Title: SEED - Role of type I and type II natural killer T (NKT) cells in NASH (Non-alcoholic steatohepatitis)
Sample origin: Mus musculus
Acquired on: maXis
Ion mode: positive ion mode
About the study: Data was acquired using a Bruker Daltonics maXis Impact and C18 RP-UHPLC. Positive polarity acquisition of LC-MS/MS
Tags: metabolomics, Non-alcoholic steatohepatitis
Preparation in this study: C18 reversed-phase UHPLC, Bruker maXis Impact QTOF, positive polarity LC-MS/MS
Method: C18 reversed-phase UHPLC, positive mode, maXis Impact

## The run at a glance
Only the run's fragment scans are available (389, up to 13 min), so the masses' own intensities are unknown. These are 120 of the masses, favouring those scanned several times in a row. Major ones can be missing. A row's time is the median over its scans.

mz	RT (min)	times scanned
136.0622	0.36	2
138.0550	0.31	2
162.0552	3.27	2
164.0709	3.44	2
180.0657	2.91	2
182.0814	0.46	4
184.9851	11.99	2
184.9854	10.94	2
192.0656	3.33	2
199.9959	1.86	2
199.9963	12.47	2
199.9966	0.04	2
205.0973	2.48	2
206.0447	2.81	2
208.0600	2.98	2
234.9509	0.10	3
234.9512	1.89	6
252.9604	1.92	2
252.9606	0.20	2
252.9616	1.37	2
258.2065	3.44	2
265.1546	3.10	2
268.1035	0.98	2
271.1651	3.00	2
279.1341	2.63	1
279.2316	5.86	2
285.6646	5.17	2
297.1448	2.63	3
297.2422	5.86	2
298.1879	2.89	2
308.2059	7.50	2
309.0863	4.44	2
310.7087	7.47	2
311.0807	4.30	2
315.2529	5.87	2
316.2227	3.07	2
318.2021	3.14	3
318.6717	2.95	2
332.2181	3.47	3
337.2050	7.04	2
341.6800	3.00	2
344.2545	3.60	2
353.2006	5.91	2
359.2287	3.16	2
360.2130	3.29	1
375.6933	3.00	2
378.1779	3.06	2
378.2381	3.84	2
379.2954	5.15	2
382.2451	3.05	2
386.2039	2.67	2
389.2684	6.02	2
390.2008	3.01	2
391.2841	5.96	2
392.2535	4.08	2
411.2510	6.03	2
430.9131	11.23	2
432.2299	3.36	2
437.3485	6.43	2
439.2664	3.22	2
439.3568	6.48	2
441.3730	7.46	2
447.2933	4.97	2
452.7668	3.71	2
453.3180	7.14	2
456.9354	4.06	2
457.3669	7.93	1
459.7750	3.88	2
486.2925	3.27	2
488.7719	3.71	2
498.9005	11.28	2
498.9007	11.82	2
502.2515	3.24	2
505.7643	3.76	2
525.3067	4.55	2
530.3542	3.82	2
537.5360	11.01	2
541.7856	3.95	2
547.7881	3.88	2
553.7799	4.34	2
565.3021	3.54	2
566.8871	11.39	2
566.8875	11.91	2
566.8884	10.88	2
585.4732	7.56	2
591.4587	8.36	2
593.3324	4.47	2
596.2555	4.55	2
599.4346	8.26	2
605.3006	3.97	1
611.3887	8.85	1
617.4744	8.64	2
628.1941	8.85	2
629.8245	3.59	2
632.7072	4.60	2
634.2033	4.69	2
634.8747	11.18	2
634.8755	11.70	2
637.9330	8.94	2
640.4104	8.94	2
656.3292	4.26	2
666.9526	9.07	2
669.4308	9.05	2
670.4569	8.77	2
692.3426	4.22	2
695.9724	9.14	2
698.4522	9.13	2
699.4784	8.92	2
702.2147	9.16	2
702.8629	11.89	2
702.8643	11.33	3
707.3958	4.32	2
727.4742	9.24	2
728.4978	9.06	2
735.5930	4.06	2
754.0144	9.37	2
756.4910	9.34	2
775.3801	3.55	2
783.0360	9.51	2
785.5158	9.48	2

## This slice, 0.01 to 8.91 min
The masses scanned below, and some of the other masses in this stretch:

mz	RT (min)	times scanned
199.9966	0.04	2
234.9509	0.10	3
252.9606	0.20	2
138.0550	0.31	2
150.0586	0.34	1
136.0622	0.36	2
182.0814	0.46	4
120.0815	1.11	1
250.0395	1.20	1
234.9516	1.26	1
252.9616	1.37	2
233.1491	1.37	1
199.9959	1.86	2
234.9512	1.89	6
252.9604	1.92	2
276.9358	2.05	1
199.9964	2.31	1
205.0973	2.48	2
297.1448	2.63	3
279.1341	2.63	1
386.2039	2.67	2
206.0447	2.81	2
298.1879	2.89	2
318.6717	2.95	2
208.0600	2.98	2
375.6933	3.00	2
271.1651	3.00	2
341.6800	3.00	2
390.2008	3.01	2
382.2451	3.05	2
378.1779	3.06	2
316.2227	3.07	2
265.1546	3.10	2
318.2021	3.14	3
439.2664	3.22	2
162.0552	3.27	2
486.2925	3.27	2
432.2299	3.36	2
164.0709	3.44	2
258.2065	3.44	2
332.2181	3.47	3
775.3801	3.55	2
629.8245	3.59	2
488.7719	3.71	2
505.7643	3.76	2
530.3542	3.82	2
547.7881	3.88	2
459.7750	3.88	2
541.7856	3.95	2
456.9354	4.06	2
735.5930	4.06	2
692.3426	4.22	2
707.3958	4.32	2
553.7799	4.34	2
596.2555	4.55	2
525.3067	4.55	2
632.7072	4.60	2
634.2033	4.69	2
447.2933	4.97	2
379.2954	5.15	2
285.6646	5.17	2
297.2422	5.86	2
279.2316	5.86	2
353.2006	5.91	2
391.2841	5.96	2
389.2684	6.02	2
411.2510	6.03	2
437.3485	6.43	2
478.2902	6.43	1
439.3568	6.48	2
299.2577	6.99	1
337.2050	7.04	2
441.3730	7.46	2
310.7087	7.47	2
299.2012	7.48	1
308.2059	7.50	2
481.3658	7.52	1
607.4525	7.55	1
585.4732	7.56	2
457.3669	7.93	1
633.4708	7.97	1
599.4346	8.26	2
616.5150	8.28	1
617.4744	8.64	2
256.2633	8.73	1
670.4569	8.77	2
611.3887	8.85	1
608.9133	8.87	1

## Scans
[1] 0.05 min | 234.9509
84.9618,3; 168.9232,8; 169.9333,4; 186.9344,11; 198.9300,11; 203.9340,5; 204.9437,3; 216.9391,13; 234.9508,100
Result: Likely inorganic or metal-containing ion. Estimated probability 0.80.

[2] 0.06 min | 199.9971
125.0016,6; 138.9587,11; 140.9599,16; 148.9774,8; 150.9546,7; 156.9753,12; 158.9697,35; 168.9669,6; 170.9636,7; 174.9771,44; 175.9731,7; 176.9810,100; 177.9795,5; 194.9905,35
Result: Likely inorganic or metal-containing ion. Estimated probability 0.80.

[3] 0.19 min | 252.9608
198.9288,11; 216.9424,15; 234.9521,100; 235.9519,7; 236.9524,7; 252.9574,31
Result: Likely inorganic or metal-containing ion. Estimated probability 0.80.

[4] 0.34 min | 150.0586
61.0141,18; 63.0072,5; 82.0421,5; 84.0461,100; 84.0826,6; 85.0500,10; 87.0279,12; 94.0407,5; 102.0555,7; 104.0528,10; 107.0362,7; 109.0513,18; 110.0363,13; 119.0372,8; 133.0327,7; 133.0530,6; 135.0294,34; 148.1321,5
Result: Ion formula C5H12NO2S+; adduct and structure open. This scan alone may not settle the call. Some main peaks are unassigned, so the spectrum may be mixed.

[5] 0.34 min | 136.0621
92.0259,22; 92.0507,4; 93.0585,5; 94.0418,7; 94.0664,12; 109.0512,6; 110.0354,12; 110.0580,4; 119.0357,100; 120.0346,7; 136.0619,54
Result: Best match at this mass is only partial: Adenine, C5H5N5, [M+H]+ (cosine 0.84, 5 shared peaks). Formula candidates: C5H6N5+, score 0.65. The first would be C5H5N5 as [M+H]+. Assuming C5H6N5+: fragment formulas: 119.0357 C5H3N4+, 109.0512 C4H5N4+. Neutral losses: NH3 to 119.0357.

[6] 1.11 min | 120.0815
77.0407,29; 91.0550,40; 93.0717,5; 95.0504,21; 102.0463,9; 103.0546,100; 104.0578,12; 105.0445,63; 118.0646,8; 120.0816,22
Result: Ion formula C8H10N+; adduct and structure open. This scan alone may not settle the call. Estimated probability 0.92.
Peak assignments: 91.0550 C7H7+ (loss of CH3N) | 103.0546 C8H7+ (loss of NH3) | 120.0816 precursor

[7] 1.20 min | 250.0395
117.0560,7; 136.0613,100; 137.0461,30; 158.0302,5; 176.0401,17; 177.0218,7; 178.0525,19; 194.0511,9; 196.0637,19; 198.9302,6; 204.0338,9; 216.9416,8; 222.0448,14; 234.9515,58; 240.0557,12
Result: Neutral losses: CO to 222.0448, C2H2O3 to 176.0401. Small ions: 137.0461 C5H5N4O+.

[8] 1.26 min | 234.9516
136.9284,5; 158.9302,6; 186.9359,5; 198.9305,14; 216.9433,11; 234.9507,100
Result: Likely inorganic or metal-containing ion. Estimated probability 0.80.

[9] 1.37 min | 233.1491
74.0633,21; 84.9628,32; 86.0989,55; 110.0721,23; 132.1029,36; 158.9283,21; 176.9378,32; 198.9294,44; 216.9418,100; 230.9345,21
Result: Best ion formula, uncertain: C10H21N2O4+. Some main peaks are unassigned, so the spectrum may be mixed.

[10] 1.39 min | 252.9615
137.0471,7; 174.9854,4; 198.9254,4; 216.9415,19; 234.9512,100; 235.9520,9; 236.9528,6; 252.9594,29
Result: Likely inorganic or metal-containing ion. Estimated probability 0.80.

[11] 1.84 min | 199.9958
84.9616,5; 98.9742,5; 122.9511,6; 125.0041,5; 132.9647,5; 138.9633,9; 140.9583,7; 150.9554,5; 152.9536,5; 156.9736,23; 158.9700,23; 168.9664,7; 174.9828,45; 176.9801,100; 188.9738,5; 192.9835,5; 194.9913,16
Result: Likely inorganic or metal-containing ion. Estimated probability 0.80.

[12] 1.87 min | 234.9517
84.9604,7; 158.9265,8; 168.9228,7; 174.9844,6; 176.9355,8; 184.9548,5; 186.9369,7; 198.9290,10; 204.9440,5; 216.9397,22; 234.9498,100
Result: Likely inorganic or metal-containing ion. Estimated probability 0.80.

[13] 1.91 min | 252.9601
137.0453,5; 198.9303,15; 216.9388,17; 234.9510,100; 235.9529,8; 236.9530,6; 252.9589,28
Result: Likely inorganic or metal-containing ion. Estimated probability 0.80.

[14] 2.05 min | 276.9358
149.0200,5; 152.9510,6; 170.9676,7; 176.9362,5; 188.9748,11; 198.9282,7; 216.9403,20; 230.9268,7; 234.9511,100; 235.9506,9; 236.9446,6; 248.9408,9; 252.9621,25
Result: Likely inorganic or metal-containing ion. Estimated probability 0.80.

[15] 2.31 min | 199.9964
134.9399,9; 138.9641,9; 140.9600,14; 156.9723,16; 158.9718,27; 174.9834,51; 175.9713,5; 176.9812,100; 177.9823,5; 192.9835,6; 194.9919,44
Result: Likely inorganic or metal-containing ion. Estimated probability 0.80.

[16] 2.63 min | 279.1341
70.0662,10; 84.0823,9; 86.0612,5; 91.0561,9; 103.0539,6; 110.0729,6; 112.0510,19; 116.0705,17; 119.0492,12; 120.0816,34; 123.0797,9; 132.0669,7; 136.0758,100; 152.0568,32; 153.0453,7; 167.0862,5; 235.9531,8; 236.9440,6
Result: Tentatively tyrosyl-proline, NC(Cc1ccc(O)cc1)C(=O)N1CCCC1C(=O)O or a related isomer (C14H18N2O4, [M+H]+). Estimated probability 0.64. Class: Carboxylic acids and derivatives.
Peak assignments: 70.0662 C4H8N+ | 86.0612 C4H8NO+ (loss of C10H11NO3) | 103.0539 C8H7+ (loss of C6H12N2O4) | 116.0705 C5H10NO2+ (loss of C9H9NO2) | 119.0492 C8H7O+ (loss of C6H12N2O3) | 120.0816 C8H10N+ (loss of C6H9NO4) | 136.0758 C8H10NO+ (loss of C6H9NO3) | 167.0862 C13H11+

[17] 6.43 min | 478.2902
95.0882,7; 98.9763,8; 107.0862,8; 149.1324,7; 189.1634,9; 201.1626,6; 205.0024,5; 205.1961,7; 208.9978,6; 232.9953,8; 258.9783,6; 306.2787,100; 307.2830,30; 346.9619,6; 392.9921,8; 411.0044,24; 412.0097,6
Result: Small ions: 149.1324 C11H17+, 107.0862 C8H11+.

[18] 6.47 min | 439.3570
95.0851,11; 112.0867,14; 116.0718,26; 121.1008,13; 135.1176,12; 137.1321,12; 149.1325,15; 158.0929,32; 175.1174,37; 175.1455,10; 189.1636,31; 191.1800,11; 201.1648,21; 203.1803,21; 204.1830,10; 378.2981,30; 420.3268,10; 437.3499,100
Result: Ion formula C30H47O2+; adduct and structure open. Some main peaks are unassigned, so the spectrum may be mixed.

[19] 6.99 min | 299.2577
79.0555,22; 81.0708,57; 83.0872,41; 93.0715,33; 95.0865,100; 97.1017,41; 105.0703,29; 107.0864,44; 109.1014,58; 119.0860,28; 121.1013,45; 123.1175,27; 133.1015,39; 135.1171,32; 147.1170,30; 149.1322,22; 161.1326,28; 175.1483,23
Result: A weak lead: FA 18:1;O, C18H34O3, [M+H]+. Estimated probability 0.51.
Peak assignments: 81.0708 C6H9+ | 95.0865 C7H11+ | 97.1017 C7H13+ | 105.0703 C8H9+ | 107.0864 C8H11+ | 109.1014 C8H13+ (loss of C10H22O3) | 119.0860 C9H11+ | 121.1013 C9H13+ | 123.1175 C9H15+ (loss of C9H20O3) | 133.1015 C10H13+ | 135.1171 C10H15+ | 147.1170 C11H15+ | 149.1322 C11H17+ | 161.1326 C12H17+

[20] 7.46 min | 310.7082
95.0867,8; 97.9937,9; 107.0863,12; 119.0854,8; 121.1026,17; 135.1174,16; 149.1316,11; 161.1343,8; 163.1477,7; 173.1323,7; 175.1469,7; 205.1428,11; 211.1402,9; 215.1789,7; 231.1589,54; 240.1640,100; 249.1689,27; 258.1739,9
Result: Small ions: 107.0863 C8H11+.

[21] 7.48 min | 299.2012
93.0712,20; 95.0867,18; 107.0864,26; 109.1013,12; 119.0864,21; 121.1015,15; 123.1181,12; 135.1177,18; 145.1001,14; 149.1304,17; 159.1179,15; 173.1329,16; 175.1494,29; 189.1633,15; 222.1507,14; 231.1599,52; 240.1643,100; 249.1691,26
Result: Small ions: 173.1329 C13H17+, 159.1179 C12H15+, 135.1177 C10H15+, 121.1015 C9H13+, 119.0864 C9H11+, 109.1013 C8H13+, 107.0864 C8H11+.

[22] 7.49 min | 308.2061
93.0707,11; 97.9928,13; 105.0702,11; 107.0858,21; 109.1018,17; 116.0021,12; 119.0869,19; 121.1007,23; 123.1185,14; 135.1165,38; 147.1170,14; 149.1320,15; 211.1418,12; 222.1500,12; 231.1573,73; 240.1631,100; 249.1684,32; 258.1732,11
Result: Small ions: 147.1170 C11H15+, 109.1018 C8H13+, 107.0858 C8H11+, 105.0702 C8H9+, 93.0707 C7H9+.

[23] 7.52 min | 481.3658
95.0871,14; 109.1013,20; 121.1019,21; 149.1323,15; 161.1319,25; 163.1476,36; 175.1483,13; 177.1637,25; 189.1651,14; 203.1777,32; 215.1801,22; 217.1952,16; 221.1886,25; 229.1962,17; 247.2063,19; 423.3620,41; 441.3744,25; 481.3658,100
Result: Ion C30H50NaO3+, likely [M+Na]+ of C30H50O3; structure open. Estimated probability 0.86.
Peak assignments: 109.1013 C8H13+ | 121.1019 C9H13+ | 149.1323 C11H17+ | 175.1483 C13H19+ | 177.1637 C13H21+ | 189.1651 C14H21+ | 215.1801 C16H23+ | 217.1952 C16H25+ | 221.1886 C13H26NaO+ | 229.1962 C17H25+ | 247.2063 C17H27O+ | 441.3744 C30H49O2+ (loss of HNaO) | 481.3658 precursor

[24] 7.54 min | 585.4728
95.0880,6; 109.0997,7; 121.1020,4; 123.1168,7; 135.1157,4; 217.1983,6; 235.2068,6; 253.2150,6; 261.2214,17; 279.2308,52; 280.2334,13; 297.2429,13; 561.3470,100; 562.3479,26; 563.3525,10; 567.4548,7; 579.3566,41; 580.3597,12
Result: Best ion formula, uncertain: C34H65O7+. This scan alone may not settle the call. Some main peaks are unassigned, so the spectrum may be mixed.

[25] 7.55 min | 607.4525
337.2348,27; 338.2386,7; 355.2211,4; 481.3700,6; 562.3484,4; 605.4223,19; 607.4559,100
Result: Best ion formula, uncertain: C34H64NaO7+.

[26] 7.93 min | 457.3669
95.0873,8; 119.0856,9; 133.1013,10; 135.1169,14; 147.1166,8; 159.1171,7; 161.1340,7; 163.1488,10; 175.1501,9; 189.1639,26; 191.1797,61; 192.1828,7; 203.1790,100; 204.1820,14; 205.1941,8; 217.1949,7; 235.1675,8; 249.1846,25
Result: Tentatively Oleanolic acid, CC1(C)CCC2(C(=O)O)CCC3(C)C(=CCC4C5(C)CCC(O)C(C)(C)C5CCC43C)C2C1 or a related isomer (C30H48O3, [M+H]+). Estimated probability 0.69. Class: Prenol lipids.
Peak assignments: 119.0856 C9H11+ | 133.1013 C10H13+ | 135.1169 C10H15+ | 147.1166 C11H15+ | 159.1171 C12H15+ | 163.1488 C12H19+ | 189.1639 C14H21+ | 191.1797 C14H23+ | 203.1790 C15H23+ | 217.1949 C16H25+ | 249.1846 C16H25O2+
Ranked candidates for C30H48O3 [M+H]+: Oleanolic acid, CC1(C)CCC2(C(=O)O)CCC3(C)C(=CCC4C5(C)CCC(O)C(C)(C)C5CCC43C)C2C1 (21%) | Ursolic acid, CC1CCC2(C(=O)O)CCC3(C)C(=CCC4C5(C)CCC(O)C(C)(C)C5CCC43C)C2C1C (12%) | Katonic acid, CC1(C(=O)O)CCC2(C)CCC3(C)C(=CCC4C5(C)CCC(O)C(C)(C)C5CCC43C)C2C1 (7%) | Ursolic acid (Malol), CC1CC(C(=O)O)C2CCC3(C)C(=CCC4C5(C)CCC(O)C(C)(C)C5CCC43C)C2C1C (5%) | Oleanolic Acid (Caryophyllin), CC1(C)CC(C(=O)O)C2CCC3(C)C(=CCC4C5(C)CCC(O)C(C)(C)C5CCC43C)C2C1 (5%) | none of these (50%)

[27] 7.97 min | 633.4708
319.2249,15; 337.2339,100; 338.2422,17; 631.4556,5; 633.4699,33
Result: Ion C36H66NaO7+, likely [M+Na]+ of C36H66O7; structure open.

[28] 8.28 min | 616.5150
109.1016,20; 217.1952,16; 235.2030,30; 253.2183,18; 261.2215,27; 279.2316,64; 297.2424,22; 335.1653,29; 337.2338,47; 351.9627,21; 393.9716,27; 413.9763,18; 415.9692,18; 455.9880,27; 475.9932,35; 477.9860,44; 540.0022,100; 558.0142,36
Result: Best ion formula, uncertain: C35H70NO7+. Some main peaks are unassigned, so the spectrum may be mixed.

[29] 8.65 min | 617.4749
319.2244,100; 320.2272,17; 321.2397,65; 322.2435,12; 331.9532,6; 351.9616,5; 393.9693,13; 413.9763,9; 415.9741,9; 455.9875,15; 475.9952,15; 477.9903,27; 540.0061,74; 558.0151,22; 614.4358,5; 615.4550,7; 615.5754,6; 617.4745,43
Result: Best ion formula, uncertain: C36H66NaO6+. This scan alone may not settle the call.

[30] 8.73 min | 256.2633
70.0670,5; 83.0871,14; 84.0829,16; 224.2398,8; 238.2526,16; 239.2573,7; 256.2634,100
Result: Ion formula C16H34NO+; adduct and structure open. This scan alone may not settle the call.

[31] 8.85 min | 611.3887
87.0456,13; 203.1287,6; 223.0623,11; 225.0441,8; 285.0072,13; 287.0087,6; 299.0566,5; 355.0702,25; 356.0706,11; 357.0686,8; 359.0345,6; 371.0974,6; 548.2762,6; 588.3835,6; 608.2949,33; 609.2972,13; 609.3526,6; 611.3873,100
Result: Likely siloxane background ion. This scan alone may not settle the call. Estimated probability 0.93.

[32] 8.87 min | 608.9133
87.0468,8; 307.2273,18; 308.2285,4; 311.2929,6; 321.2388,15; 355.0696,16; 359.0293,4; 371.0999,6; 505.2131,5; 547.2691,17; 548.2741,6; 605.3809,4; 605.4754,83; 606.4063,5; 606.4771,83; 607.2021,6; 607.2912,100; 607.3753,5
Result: Likely siloxane background ion. This scan alone may not settle the call. Estimated probability 0.93.

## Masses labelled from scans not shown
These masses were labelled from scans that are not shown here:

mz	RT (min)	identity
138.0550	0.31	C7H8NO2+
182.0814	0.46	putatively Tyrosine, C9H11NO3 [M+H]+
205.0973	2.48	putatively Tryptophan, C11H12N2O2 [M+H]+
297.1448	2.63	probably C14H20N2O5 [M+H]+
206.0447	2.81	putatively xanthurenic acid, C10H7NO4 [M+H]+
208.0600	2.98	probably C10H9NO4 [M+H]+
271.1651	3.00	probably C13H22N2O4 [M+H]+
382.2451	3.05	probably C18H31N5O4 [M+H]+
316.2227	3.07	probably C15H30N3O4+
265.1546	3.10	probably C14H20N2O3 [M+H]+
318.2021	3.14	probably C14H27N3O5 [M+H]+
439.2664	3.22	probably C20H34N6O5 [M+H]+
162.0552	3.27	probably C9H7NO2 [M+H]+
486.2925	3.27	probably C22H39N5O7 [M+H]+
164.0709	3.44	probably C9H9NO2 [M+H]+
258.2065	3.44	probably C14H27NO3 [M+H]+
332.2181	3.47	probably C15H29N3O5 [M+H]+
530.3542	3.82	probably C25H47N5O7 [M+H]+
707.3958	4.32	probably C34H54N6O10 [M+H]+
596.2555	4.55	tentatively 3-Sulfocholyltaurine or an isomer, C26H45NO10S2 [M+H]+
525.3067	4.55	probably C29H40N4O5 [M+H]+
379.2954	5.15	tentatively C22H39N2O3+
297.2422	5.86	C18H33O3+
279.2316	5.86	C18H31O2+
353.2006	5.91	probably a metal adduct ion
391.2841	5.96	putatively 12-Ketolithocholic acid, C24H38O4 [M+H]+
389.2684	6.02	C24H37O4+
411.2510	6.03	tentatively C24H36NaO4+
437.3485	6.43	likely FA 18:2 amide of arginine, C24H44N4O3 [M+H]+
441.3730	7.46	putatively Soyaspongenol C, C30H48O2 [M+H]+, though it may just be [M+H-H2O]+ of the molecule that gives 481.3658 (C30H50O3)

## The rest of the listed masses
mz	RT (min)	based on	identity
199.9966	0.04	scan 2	probably an inorganic or metal-containing ion
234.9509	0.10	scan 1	probably an inorganic or metal-containing ion
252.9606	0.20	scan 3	probably an inorganic or metal-containing ion
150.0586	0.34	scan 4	probably C5H12NO2S+ (the spectrum may be mixed)
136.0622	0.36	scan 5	unknown
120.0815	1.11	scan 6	probably C8H10N+
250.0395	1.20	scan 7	unknown
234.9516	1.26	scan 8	probably an inorganic or metal-containing ion
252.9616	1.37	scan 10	probably an inorganic or metal-containing ion
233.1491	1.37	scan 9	tentatively C10H21N2O4+ (the spectrum may be mixed)
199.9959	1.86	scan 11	probably an inorganic or metal-containing ion
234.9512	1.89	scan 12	probably an inorganic or metal-containing ion
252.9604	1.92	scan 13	probably an inorganic or metal-containing ion
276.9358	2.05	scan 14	probably an inorganic or metal-containing ion
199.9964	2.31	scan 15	probably an inorganic or metal-containing ion
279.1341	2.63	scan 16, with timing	tentatively tyrosyl-proline or an isomer, C14H18N2O4 [M+H]+, though it may just be [M+H-H2O]+ of the molecule that gives 297.1448 (C14H20N2O5)
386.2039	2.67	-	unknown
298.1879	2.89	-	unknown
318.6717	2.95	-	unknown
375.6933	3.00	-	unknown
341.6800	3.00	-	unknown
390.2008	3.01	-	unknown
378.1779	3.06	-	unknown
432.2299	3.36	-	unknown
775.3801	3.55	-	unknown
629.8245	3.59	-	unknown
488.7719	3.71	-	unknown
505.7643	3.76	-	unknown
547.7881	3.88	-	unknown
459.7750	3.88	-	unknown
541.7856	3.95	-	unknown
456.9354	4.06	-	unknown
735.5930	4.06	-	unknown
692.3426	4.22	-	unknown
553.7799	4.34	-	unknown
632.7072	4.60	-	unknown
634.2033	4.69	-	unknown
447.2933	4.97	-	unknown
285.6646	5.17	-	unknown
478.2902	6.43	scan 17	unknown
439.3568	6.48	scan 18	probably C30H47O2+ (the spectrum may be mixed)
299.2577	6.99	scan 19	tentatively FA 18:1;O, C18H34O3 [M+H]+
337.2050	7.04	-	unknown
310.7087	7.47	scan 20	unknown
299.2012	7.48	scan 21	unknown
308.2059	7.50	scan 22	unknown
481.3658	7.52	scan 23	probably C30H50O3 [M+Na]+
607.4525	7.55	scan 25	tentatively C34H64NaO7+
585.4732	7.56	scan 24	tentatively C34H65O7+ (the spectrum may be mixed)
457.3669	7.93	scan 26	tentatively Oleanolic acid or an isomer, C30H48O3 [M+H]+
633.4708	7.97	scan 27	probably C36H66O7 [M+Na]+
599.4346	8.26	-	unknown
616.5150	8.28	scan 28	tentatively C35H70NO7+ (the spectrum may be mixed)
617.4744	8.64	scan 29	tentatively C36H66NaO6+
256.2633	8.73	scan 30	probably C16H34NO+
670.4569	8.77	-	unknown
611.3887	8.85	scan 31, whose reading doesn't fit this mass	unknown
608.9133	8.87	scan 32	probably a siloxane background ion